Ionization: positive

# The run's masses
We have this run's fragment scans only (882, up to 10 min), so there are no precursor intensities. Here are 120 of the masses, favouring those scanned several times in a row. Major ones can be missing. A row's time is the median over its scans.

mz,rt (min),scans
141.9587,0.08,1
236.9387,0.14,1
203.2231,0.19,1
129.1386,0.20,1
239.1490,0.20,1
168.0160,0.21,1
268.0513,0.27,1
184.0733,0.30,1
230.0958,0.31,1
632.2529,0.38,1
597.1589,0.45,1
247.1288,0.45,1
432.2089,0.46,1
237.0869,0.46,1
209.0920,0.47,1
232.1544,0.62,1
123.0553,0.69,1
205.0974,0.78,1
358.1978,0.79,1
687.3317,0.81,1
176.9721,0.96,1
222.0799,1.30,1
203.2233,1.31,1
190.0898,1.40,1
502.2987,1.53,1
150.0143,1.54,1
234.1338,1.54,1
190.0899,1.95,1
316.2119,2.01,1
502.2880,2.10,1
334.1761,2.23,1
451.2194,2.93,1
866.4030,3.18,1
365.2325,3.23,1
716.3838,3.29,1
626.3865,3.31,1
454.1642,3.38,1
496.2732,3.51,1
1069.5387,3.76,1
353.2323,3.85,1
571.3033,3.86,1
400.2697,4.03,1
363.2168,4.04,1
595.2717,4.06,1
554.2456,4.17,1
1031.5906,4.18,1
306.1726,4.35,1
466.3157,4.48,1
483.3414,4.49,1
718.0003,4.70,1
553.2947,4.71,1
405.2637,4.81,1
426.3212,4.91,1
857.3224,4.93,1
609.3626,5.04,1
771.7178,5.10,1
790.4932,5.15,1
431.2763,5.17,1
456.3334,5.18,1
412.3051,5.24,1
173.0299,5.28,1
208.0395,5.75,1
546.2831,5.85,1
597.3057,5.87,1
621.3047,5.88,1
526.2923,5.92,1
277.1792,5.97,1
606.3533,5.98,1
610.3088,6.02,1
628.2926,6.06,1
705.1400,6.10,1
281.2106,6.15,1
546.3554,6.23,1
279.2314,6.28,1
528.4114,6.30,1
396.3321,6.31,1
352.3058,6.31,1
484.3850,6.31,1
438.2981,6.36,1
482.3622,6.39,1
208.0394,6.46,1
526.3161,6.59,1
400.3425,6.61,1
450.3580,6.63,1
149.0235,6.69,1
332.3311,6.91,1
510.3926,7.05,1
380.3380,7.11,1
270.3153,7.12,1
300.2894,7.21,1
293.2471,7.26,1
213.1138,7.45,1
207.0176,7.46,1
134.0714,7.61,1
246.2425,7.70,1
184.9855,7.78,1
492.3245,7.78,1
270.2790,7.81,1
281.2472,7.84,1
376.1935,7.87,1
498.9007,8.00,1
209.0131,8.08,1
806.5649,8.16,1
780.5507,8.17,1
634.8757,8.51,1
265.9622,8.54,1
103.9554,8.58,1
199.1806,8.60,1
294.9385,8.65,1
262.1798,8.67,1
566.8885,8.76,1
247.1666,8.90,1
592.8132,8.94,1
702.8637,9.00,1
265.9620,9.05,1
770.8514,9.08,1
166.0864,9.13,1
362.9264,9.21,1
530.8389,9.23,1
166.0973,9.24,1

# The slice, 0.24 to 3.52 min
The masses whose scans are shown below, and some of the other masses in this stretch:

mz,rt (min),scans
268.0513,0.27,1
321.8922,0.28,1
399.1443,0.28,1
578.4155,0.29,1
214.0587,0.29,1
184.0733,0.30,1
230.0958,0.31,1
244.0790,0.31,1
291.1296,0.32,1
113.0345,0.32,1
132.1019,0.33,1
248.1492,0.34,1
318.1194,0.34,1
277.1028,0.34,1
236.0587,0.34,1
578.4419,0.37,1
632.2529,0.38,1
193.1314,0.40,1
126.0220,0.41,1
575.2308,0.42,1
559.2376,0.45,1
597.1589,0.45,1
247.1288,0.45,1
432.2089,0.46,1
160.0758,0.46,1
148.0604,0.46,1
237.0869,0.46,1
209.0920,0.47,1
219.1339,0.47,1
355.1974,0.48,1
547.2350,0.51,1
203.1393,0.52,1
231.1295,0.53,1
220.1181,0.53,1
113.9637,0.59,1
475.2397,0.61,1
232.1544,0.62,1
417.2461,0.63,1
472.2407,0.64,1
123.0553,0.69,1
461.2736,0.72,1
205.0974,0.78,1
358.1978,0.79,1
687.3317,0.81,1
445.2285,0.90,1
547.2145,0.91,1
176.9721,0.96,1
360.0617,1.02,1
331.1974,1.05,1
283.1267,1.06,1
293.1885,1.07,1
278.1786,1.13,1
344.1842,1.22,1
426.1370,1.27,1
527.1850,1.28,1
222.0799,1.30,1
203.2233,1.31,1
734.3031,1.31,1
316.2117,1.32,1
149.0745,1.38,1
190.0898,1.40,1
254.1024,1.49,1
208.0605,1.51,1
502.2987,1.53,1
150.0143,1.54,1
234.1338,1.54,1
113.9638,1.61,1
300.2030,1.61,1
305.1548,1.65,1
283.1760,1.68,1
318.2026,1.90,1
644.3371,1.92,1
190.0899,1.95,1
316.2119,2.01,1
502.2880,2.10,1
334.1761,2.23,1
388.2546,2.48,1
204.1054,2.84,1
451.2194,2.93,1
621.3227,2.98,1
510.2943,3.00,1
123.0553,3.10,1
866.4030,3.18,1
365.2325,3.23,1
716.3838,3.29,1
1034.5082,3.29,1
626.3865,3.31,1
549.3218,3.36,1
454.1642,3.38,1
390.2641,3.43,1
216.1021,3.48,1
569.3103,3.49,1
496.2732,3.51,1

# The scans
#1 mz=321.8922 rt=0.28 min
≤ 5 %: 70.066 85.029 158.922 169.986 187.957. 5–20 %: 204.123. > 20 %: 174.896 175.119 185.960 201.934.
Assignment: Reads as inorganic or metal-containing ion. (p = 0.80)

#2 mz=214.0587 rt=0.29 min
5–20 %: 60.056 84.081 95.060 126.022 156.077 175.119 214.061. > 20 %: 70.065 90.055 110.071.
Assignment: Ion formula probably C6H13KN3O3+. A better scan would help confirm this. (p = 0.74).
Peak assignments: 70.065: C4H8N+; 84.081: C5H10N+; 90.055: C3H8NO2+; 95.060: C5H7N2+; 110.071: C5H8N3+; 156.077: C6H10N3O2+; 214.061: precursor
Ranked candidates for C6H13N3O3 [M+K]+: 18% Citrulline, NC(=O)NCCCC(N)C(=O)O; 82% none of these

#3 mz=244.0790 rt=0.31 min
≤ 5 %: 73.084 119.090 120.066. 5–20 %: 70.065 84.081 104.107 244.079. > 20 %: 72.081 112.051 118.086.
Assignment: Likely formula C8H15NO6 ([M+Na]+, ion C8H15NNaO6+). A better scan would help confirm this. (p = 0.92).
Peak assignments: 70.065: C4H8N+; 72.081: C4H10N+; 84.081: C5H10N+; 104.107: C5H14NO+; 118.086: C5H12NO2+; 120.066: C4H10NO3+; 244.079: precursor
Ranked candidates for C8H15NO6 [M+Na]+: 43% N-acetylglucosamine, CC(=O)NC1C(O)OC(CO)C(O)C1O; 7% N-Acetyl-D-Mannosamine, CC(=O)NC(C=O)C(O)C(O)C(O)CO; 6% CN(C=O)C1C(O)OC(CO)C(O)C1O; 44% none of these

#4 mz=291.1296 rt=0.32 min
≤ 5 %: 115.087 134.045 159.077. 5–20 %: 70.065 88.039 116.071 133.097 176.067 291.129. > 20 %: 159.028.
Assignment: [M+H]+ of C10H18N4O6, probably Argininosuccinic acid, N=C(NCCCC(N)C(=O)O)NC(CC(=O)O)C(=O)O. (p = 0.83). Class: Carboxylic acids and derivatives.
Peak assignments: 70.065: C4H8N+; 88.039: C3H6NO2+; 115.087: C5H11N2O+; 116.071: C5H10NO2+ (piece *CCCC(N)C(=O)O); 133.097: C5H13N2O2+ (piece *NCCCC(N)C(=O)O); 134.045: C4H8NO4+ (piece *NC(CC(=O)O)C(=O)O); 159.077: C6H11N2O3+; 176.067: C5H10N3O4+ (piece *NC(=N)NC(CC(=O)O)C(=O)O); 291.129: precursor
Ranked candidates for C10H18N4O6 [M+H]+: 86% Argininosuccinic acid, N=C(NCCCC(N)C(=O)O)NC(CC(=O)O)C(=O)O; 14% none of these

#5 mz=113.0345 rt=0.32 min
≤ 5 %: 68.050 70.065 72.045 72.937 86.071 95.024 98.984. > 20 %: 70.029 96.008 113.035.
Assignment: [M+H]+ of C4H4N2O2, probably Uracil, O=c1cc[nH]c(=O)[nH]1. (p = 0.83). Class: Diazines.
Peak assignments: 70.029: C3H4NO+ (loss of HNCO); 95.024: C4H3N2O+ (loss of H2O); 96.008: C4H2NO2+ (loss of NH3); 113.035: precursor
Ranked candidates for C4H4N2O2 [M+H]+: 83% Uracil, O=c1cc[nH]c(=O)[nH]1; 17% none of these

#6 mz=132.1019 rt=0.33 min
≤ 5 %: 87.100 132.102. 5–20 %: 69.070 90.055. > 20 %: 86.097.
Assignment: [M+H]+ of C6H13NO2; a weak lead is Leucine, CC(C)CC(N)C(=O)O or something close to it. (p = 0.55). Class: Carboxylic acids and derivatives.
Peak assignments: 69.070: C5H9+ (loss of CH5NO2); 86.097: C5H12N+ (loss of CH2O2); 90.055: C3H8NO2+ (loss of C3H6); 132.102: precursor

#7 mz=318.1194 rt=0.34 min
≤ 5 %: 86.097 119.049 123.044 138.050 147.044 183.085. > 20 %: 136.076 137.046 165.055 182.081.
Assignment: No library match. Formula candidates: C14H24NO3S2+, score 0.66; C14H16N5O4+, score 0.31. If right, neutral C14H23NO3S2, [M+H]+. If C14H24NO3S2+: fragment formulas: 182.081 C9H12NO3+, 165.055 C9H9O3+, 147.044 C9H7O2+, 137.046 C5H13S2+, 136.076 C8H10NO+, 123.044 C7H7O2+.

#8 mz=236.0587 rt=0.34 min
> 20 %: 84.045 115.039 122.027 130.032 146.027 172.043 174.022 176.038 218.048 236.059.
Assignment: Ion formula C8H14NO5S+; adduct and structure open. (p = 0.99).
Peak assignments: 84.045: C4H6NO+; 115.039: C5H7O3+; 122.027: C3H8NO2S+; 130.032: C5H8NOS+; 146.027: C5H8NO2S+ (loss of C3H6O3); 172.043: C7H10NO2S+ (loss of CH2O2 + H2O); 174.022: C6H8NO3S+ (loss of C2H6O2); 176.038: C6H10NO3S+ (loss of C2H4O2); 218.048: C8H12NO4S+ (loss of H2O); 236.059: precursor

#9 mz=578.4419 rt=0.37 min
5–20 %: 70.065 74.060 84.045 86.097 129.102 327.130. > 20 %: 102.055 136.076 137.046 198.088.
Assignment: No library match. No confident formula. Low-mass fragments fit 137.046 C5H5N4O+, 136.076 C8H10NO+, 102.055 C4H8NO2+, 86.097 C5H12N+, 84.045 C4H6NO+, 74.060 C3H8NO+, 70.065 C4H8N+.

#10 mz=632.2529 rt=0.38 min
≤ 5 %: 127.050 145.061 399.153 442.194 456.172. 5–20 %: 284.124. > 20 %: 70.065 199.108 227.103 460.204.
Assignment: Likely formula C24H37N7O13 ([M+H]+, ion C24H38N7O13+). (p = 0.96). Class: Polypeptides.
Peak assignments: 70.065: C4H8N+; 145.061: C5H9N2O3+; 199.108: C9H15N2O3+; 227.103: C10H15N2O4+; 284.124: C12H18N3O5+
Ranked candidates for C24H37N7O13 [M+H]+: 18% CC(NC(=O)C(CO)NC(=O)CNC(=O)C(CCC(=O)O)NC(=O)C1CCCN1C(=O)C(CC(=O)O)NC(=O)CN)C(=O)O (in silico); 82% none of these

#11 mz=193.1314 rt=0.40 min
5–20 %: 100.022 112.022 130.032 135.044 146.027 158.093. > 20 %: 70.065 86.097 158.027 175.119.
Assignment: Ion formula probably C9H18N2NaO+. This ion alone may not settle the call. (p = 0.55).
Peak assignments: 70.065: C4H8N+; 86.097: C5H12N+

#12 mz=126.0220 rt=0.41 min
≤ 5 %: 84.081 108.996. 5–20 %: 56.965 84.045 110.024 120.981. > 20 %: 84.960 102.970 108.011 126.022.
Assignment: Ion formula C2H8NO3S+; adduct and structure open. May be an in-source fragment.

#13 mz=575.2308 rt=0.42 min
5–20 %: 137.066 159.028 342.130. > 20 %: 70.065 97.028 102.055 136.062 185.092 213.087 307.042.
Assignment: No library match. Formula candidates: C22H35N6O12+, score 0.23. Low-mass fragments fit 136.062 C5H6N5+, 102.055 C4H8NO2+, 97.028 C5H5O2+, 70.065 C4H8N+.

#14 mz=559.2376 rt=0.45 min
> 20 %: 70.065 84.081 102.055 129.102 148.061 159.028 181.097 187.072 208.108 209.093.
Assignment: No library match. Formula candidates: C31H35N4O4S+, score 0.18; C23H31N10O7+, score 0.09. Low-mass fragments fit 129.102 C6H13N2O+, 102.055 C4H8NO2+, 84.081 C5H10N+, 70.065 C4H8N+.

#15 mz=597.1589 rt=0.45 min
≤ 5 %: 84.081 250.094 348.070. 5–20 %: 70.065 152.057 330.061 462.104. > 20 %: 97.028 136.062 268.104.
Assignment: [M+H]+ of C20H25N10O10P; a weak lead is Nc1ncnc2c1ncn2C1OC(COP(=O)(O)OC2C(CO)OC(n3cnc4c(N)ncnc43)C2O)C(O)C1O or something close to it. (p = 0.52). Class: Purine nucleotides.
Peak assignments: 70.065: C4H8N+; 97.028: C5H5O2+; 136.062: C5H6N5+; 152.057: C5H6N5O+
Ranked candidates for C20H25N10O10P [M+H]+: 32% Nc1ncnc2c1ncn2C1OC(COP(=O)(O)OC2C(CO)OC(n3cnc4c(N)ncnc43)C2O)C(O)C1O; 10% Nc1ncnc2c1ncn2C1OC(COP(=O)(O)OC2C(O)C(CO)OC2n2cnc3c(N)ncnc32)C(O)C1O; 4% Nc1ncnc2c1ncn2C1OC(COP(=O)(O)OCC2OC(n3cnc4c(N)ncnc43)C(O)C2O)C(O)C1O; 4% COC1OC(n2cnc3c(N)ncnc32)C(O)C1OP(=O)(O)OCC1OC(n2cnc3c(N)ncnc32)C(O)C1O; 50% none of these

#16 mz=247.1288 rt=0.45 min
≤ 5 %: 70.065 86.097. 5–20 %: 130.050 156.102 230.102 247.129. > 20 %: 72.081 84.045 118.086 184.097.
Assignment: [M+H]+ of C10H18N2O5, probably gamma-glutamylvaline, CC(C)C(NC(=O)CCC(N)C(=O)O)C(=O)O. (p = 0.71). Class: Carboxylic acids and derivatives.
Peak assignments: 70.065: C4H8N+; 72.081: C4H10N+ valine immonium; 84.045: C4H6NO+; 118.086: C5H12NO2+ (piece *NC(C(=O)O)C(C)C); 130.050: C5H8NO3+ (piece *C(=O)CCC(N)C(=O)O); 156.102: C8H14NO2+ (loss of C2H5NO3); 184.097: C9H14NO3+ (loss of CH5NO2); 230.102: C10H16NO5+ (loss of NH3); 247.129: precursor
Ranked candidates for C10H18N2O5 [M+H]+: 71% gamma-glutamylvaline, CC(C)C(NC(=O)CCC(N)C(=O)O)C(=O)O; 4% 2-amino-5-[[(1S)-1-carboxybutyl]amino]-5-oxopentanoic acid, CCCC(NC(=O)CCC(N)C(=O)O)C(=O)O; 25% none of these

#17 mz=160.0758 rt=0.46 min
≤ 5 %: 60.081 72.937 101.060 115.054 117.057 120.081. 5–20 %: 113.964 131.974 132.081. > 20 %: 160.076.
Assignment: Ion formula C10H10NO+; adduct and structure open.

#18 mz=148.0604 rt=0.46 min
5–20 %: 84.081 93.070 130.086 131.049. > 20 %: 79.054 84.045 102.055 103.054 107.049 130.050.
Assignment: Ion formula C5H10NO4+; adduct and structure open. Some main peaks are unassigned, so the spectrum may be mixed.

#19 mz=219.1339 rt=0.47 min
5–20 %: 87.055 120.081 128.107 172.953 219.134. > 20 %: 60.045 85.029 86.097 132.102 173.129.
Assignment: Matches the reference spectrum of Serylleucine. Formula C9H18N2O4, ion [M+H]+, structure O=C(O)C(CC(C)C)NC(=O)C(N)CO. The spectrum does not separate it from Ser-Ile (CCC(C)C(NC(=O)C(N)CO)C(=O)O). Compound class: Organic acids and derivatives / Carboxylic acids and derivatives.
Peak assignments: 60.045: C2H6NO+; 86.097: C5H12N+; 87.055: C3H7N2O+; 128.107: C7H14NO+ (loss of C2H5NO3); 132.102: C6H14NO2+ (loss of C3H5NO2); 173.129: C8H17N2O2+ (loss of CH2O2); 219.134: precursor

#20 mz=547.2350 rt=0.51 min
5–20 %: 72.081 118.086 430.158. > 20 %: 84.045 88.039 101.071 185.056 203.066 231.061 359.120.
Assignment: Likely formula C21H34N6O11 ([M+H]+, ion C21H35N6O11+). (p = 0.99). Class: Carboxylic acids and derivatives.
Peak assignments: 72.081: C4H10N+; 84.045: C4H6NO+; 88.039: C3H6NO2+; 101.071: C4H9N2O+; 118.086: C5H12NO2+; 185.056: C7H9N2O4+; 203.066: C7H11N2O5+; 231.061: C8H11N2O6+; 359.120: C13H19N4O8+; 430.158: C16H24N5O9+
Ranked candidates for C21H34N6O11 [M+H]+: 17% CC(NC(=O)C(CCC(N)=O)NC(=O)C(CC(=O)O)NC(=O)C(N)CC(=O)O)C(=O)NC(C(=O)O)C(C)C (in silico); 83% none of these

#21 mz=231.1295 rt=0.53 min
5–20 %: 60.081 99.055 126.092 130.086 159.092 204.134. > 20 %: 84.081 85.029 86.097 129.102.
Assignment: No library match. No confident formula. Low-mass fragments fit 129.102 C6H13N2O+, 126.092 C7H12NO+, 99.055 C4H7N2O+, 86.097 C5H12N+, 84.081 C5H10N+, 60.081 C3H10N+.

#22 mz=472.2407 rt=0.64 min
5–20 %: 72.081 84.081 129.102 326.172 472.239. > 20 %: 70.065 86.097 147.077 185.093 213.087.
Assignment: Likely formula C20H33N5O8 ([M+H]+, ion C20H34N5O8+). (p = 0.99).
Peak assignments: 70.065: C4H8N+; 72.081: C4H10N+; 84.081: C5H10N+; 86.097: C5H12N+; 129.102: C6H13N2O+; 147.077: C5H11N2O3+; 185.093: C8H13N2O3+; 213.087: C9H13N2O4+; 326.172: C15H24N3O5+; 472.239: precursor
Ranked candidates for C20H33N5O8 [M+H]+: 11% CCC(C)C(NC(=O)C1CCCN1C(=O)C(N)CC(=O)O)C(=O)NC(CCC(N)=O)C(=O)O (in silico); 89% none of these

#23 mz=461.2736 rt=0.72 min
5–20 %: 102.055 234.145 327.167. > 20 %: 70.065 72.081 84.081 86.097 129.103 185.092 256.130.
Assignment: Ion formula probably C22H38N4NaO5+. The call may need more than this one scan. (p = 0.67).
Peak assignments: 70.065: C4H8N+; 72.081: C4H10N+; 84.081: C5H10N+; 86.097: C5H12N+; 102.055: C4H8NO2+; 129.103: C6H13N2O+; 185.092: C8H13N2O3+; 234.145: C9H20N3O4+; 256.130: C11H18N3O4+

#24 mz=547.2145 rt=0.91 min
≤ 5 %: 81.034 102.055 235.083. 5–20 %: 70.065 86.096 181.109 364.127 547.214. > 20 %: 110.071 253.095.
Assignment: Likely formula C24H30N6O9 ([M+H]+, ion C24H31N6O9+). (p = 0.97).
Peak assignments: 70.065: C4H8N+; 81.034: C5H5O+; 86.096: C5H12N+; 102.055: C4H8NO2+; 110.071: C5H8N3+; 181.109: C8H13N4O+; 235.083: C10H11N4O3+; 547.214: precursor
Ranked candidates for C24H30N6O9 [M+H]+: 20% NC(Cc1cnc[nH]1)C(=O)NC(CC(=O)O)C(=O)NC(CCC(=O)O)C(=O)NC(Cc1ccccc1)C(=O)O (in silico); 80% none of these

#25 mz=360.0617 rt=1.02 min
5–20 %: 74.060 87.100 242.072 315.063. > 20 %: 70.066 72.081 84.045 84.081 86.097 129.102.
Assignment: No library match. No confident formula. Low-mass fragments fit 129.102 C6H13N2O+, 86.097 C5H12N+, 84.081 C5H10N+, 84.045 C4H6NO+, 74.060 C3H8NO+, 72.081 C4H10N+, 70.066 C4H8N+.

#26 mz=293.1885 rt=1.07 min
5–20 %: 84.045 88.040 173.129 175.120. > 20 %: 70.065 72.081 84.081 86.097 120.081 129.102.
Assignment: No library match. No confident formula. Low-mass fragments fit 129.102 C6H13N2O+, 88.040 C3H6NO2+, 86.097 C5H12N+, 84.081 C5H10N+, 84.045 C4H6NO+, 72.081 C4H10N+, 70.065 C4H8N+.

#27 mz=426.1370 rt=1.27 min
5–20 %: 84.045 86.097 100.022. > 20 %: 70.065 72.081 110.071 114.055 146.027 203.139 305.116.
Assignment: Likely formula C15H27N3O7S2 ([M+H]+, ion C15H28N3O7S2+). (p = 0.94). Class: Carboxylic acids and derivatives.
Peak assignments: 70.065: C4H8N+; 72.081: C4H10N+; 84.045: C4H6NO+; 86.097: C5H12N+; 100.022: C4H6NS+; 110.071: C5H8N3+; 114.055: C5H8NO2+; 146.027: C5H8NO2S+; 203.139: C9H19N2O3+; 305.116: C12H21N2O5S+
Ranked candidates for C15H27N3O7S2 [M+H]+: 11% CC(C)CC(NC(=O)C(C)NC(CSSCC(N)C(=O)O)C(=O)O)C(=O)O (in silico); 3% CCC(C)C(NC(=O)C(C)NC(CSSCC(N)C(=O)O)C(=O)O)C(=O)O (in silico); 86% none of these

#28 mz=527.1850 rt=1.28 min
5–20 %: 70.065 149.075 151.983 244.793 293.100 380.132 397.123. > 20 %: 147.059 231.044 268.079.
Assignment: Likely formula C19H34N4O9S2 ([M+H]+, ion C19H35N4O9S2+). (p = 0.91). Class: Carboxylic acids and derivatives.
Peak assignments: 70.065: C4H8N+; 147.059: C5H11N2OS+; 149.075: C5H13N2OS+; 293.100: C11H21N2O3S2+; 380.132: C14H26N3O5S2+
Ranked candidates for C19H34N4O9S2 [M+H]+: 21% CC(C)(CO)C(O)C(=O)NCCC(=O)NCCSSCC(NC(=O)CCC(N)C(=O)O)C(=O)O (in silico); 79% none of these

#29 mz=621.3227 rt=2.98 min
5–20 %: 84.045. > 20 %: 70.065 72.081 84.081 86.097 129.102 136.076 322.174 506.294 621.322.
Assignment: Likely formula C27H46N6O9 ([M+Na]+, ion C27H46N6NaO9+). (p = 0.92). Class: Polypeptides. This ion alone may not settle the call.
Peak assignments: 70.065: C4H8N+; 72.081: C4H10N+; 84.045: C4H6NO+; 84.081: C5H10N+; 86.097: C5H12N+; 129.102: C6H13N2O+; 136.076: C8H10NO+; 506.294: C23H41N5NaO6+; 621.322: precursor

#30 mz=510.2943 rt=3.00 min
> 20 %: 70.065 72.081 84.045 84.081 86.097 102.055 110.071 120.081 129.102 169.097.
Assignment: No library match. No confident formula. Low-mass fragments fit 169.097 C8H13N2O2+, 129.102 C6H13N2O+, 120.081 C8H10N+, 110.071 C5H8N3+, 102.055 C4H8NO2+, 86.097 C5H12N+, 84.081 C5H10N+, 84.045 C4H6NO+, 72.081 C4H10N+, 70.065 C4H8N+.

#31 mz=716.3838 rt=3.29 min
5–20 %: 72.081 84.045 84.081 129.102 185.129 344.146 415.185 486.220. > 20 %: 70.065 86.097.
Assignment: Likely formula C31H53N7O12 ([M+H]+, ion C31H54N7O12+). (p = 0.95). Class: Carboxylic acids and derivatives.
Peak assignments: 70.065: C4H8N+; 72.081: C4H10N+; 84.045: C4H6NO+; 84.081: C5H10N+; 86.097: C5H12N+; 129.102: C6H13N2O+; 185.129: C9H17N2O2+; 486.220: C20H32N5O9+

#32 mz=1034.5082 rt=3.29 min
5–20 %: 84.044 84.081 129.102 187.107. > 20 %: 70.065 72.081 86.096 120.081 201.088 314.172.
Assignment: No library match. No confident formula. Low-mass fragments fit 129.102 C6H13N2O+, 120.081 C8H10N+, 86.096 C5H12N+, 84.081 C5H10N+, 84.044 C4H6NO+, 72.081 C4H10N+, 70.065 C4H8N+.

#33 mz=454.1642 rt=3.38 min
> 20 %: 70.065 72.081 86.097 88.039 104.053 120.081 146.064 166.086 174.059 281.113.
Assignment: Likely formula C20H27N3O7S ([M+H]+, ion C20H28N3O7S+). (p = 0.99). Class: Polypeptides.
Peak assignments: 70.065: C4H8N+; 72.081: C4H10N+; 86.097: C5H12N+; 88.039: C3H6NO2+; 104.053: C4H10NS+; 120.081: C8H10N+; 146.064: C6H12NOS+; 166.086: C9H12NO2+; 174.059: C7H12NO2S+; 281.113: C13H17N2O5+
Ranked candidates for C20H27N3O7S [M+H]+: 23% CSCCC(NC(C)=O)C(=O)NC(CC(=O)O)C(=O)NC(Cc1ccccc1)C(=O)O (in silico); 77% none of these

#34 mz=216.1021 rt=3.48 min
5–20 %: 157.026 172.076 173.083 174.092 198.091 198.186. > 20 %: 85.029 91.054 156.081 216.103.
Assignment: Ion formula C13H14NO2+; adduct and structure open. (p = 0.99).
Peak assignments: 85.029: C4H5O2+; 91.054: C7H7+; 156.081: C11H10N+ (loss of C2H4O2); 172.076: C11H10NO+ (loss of C2H4O); 173.083: C11H11NO+•; 174.092: C11H12NO+ (loss of C2H2O); 198.091: C13H12NO+ (loss of H2O); 216.103: precursor

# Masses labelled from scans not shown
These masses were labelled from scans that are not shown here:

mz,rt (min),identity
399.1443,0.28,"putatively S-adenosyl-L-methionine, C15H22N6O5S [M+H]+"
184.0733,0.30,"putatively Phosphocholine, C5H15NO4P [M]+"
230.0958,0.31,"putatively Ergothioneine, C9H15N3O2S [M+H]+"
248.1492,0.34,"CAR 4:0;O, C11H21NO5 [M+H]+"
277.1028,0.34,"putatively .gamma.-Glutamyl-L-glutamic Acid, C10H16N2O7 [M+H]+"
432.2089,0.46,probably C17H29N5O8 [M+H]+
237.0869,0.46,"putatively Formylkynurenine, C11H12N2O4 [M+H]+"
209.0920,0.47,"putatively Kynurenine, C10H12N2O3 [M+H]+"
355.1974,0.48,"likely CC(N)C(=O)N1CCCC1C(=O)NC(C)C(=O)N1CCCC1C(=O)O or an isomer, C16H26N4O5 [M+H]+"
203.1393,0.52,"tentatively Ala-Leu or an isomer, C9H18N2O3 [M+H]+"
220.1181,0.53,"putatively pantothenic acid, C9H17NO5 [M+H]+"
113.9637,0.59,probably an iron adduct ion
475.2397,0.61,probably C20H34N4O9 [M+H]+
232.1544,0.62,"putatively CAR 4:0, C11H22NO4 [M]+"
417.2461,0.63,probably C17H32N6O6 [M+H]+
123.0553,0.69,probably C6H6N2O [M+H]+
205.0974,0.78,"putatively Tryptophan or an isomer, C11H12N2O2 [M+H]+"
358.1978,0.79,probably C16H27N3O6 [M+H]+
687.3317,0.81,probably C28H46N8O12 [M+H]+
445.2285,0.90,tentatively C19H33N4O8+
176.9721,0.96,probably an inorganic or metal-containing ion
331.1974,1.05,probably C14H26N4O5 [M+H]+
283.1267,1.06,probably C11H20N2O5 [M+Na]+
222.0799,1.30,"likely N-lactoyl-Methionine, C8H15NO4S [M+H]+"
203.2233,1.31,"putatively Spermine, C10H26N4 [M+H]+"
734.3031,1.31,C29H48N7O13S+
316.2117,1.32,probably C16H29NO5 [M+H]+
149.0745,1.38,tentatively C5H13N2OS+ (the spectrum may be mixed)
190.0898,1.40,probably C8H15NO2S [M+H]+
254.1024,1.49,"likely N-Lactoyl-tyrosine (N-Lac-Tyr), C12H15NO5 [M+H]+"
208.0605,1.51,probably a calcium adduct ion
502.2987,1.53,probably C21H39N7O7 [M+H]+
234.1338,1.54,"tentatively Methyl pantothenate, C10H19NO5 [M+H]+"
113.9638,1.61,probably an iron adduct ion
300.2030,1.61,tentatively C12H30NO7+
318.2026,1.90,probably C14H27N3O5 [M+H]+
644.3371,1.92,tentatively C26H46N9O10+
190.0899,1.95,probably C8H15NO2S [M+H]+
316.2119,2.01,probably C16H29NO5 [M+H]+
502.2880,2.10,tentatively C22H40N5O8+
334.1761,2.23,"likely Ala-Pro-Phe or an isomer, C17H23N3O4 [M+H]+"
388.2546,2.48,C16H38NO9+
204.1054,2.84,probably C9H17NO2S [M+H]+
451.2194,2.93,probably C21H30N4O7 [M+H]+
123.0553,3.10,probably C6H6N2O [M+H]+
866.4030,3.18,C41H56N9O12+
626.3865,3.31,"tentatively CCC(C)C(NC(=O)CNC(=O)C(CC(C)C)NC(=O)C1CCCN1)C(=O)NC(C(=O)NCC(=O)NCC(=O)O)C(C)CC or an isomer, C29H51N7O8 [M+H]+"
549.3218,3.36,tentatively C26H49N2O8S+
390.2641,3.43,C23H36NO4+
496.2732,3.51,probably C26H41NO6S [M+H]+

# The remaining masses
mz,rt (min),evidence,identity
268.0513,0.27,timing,probably [M+K]+ of the molecule that gives 230.0958 (putatively Ergothioneine)
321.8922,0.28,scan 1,probably an inorganic or metal-containing ion
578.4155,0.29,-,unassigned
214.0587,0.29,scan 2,tentatively C6H13KN3O3+
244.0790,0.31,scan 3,probably C8H15NO6 [M+Na]+
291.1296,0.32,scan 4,"likely Argininosuccinic acid, C10H18N4O6 [M+H]+"
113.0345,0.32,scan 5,"likely Uracil, C4H4N2O2 [M+H]+"
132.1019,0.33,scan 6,"tentatively Leucine or an isomer, C6H13NO2 [M+H]+"
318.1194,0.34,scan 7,unassigned
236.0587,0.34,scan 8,C8H14NO5S+
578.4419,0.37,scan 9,unassigned
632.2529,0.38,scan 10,probably C24H37N7O13 [M+H]+
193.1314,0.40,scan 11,tentatively C9H18N2NaO+
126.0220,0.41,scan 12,probably C2H8NO3S+
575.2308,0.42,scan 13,unassigned
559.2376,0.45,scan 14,unassigned
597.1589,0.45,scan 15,"tentatively Nc1ncnc2c1ncn2C1OC(COP(=O)(O)OC2C(CO)OC(n3cnc4c(N)ncnc43)C2O)C(O)C1O or an isomer, C20H25N10O10P [M+H]+"
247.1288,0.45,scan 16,"likely gamma-glutamylvaline, C10H18N2O5 [M+H]+"
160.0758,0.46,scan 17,probably C10H10NO+
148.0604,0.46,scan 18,probably C5H10NO4+ (the spectrum may be mixed)
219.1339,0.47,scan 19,"putatively Serylleucine or an isomer, C9H18N2O4 [M+H]+"
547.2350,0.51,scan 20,probably C21H34N6O11 [M+H]+
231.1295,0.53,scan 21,unassigned
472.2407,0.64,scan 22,probably C20H33N5O8 [M+H]+
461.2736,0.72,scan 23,tentatively C22H38N4NaO5+
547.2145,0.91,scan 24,probably C24H30N6O9 [M+H]+
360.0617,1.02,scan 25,unassigned
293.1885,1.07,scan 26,unassigned
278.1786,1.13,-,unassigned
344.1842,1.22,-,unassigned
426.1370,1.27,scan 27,probably C15H27N3O7S2 [M+H]+
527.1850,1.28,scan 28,probably C19H34N4O9S2 [M+H]+
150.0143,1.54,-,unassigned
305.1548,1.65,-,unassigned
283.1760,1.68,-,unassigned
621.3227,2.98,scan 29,probably C27H46N6O9 [M+Na]+
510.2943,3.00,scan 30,unassigned
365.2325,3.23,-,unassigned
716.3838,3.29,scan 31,probably C31H53N7O12 [M+H]+
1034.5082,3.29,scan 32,unassigned
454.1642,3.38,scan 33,probably C20H27N3O7S [M+H]+
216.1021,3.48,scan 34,C13H14NO2+
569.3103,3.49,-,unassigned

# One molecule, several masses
- At 0.31 min, 2 masses probably come from one molecule, putatively Ergothioneine (C9H15N3O2S): 230.0958 [M+H]+ and 268.0513 [M+K]+.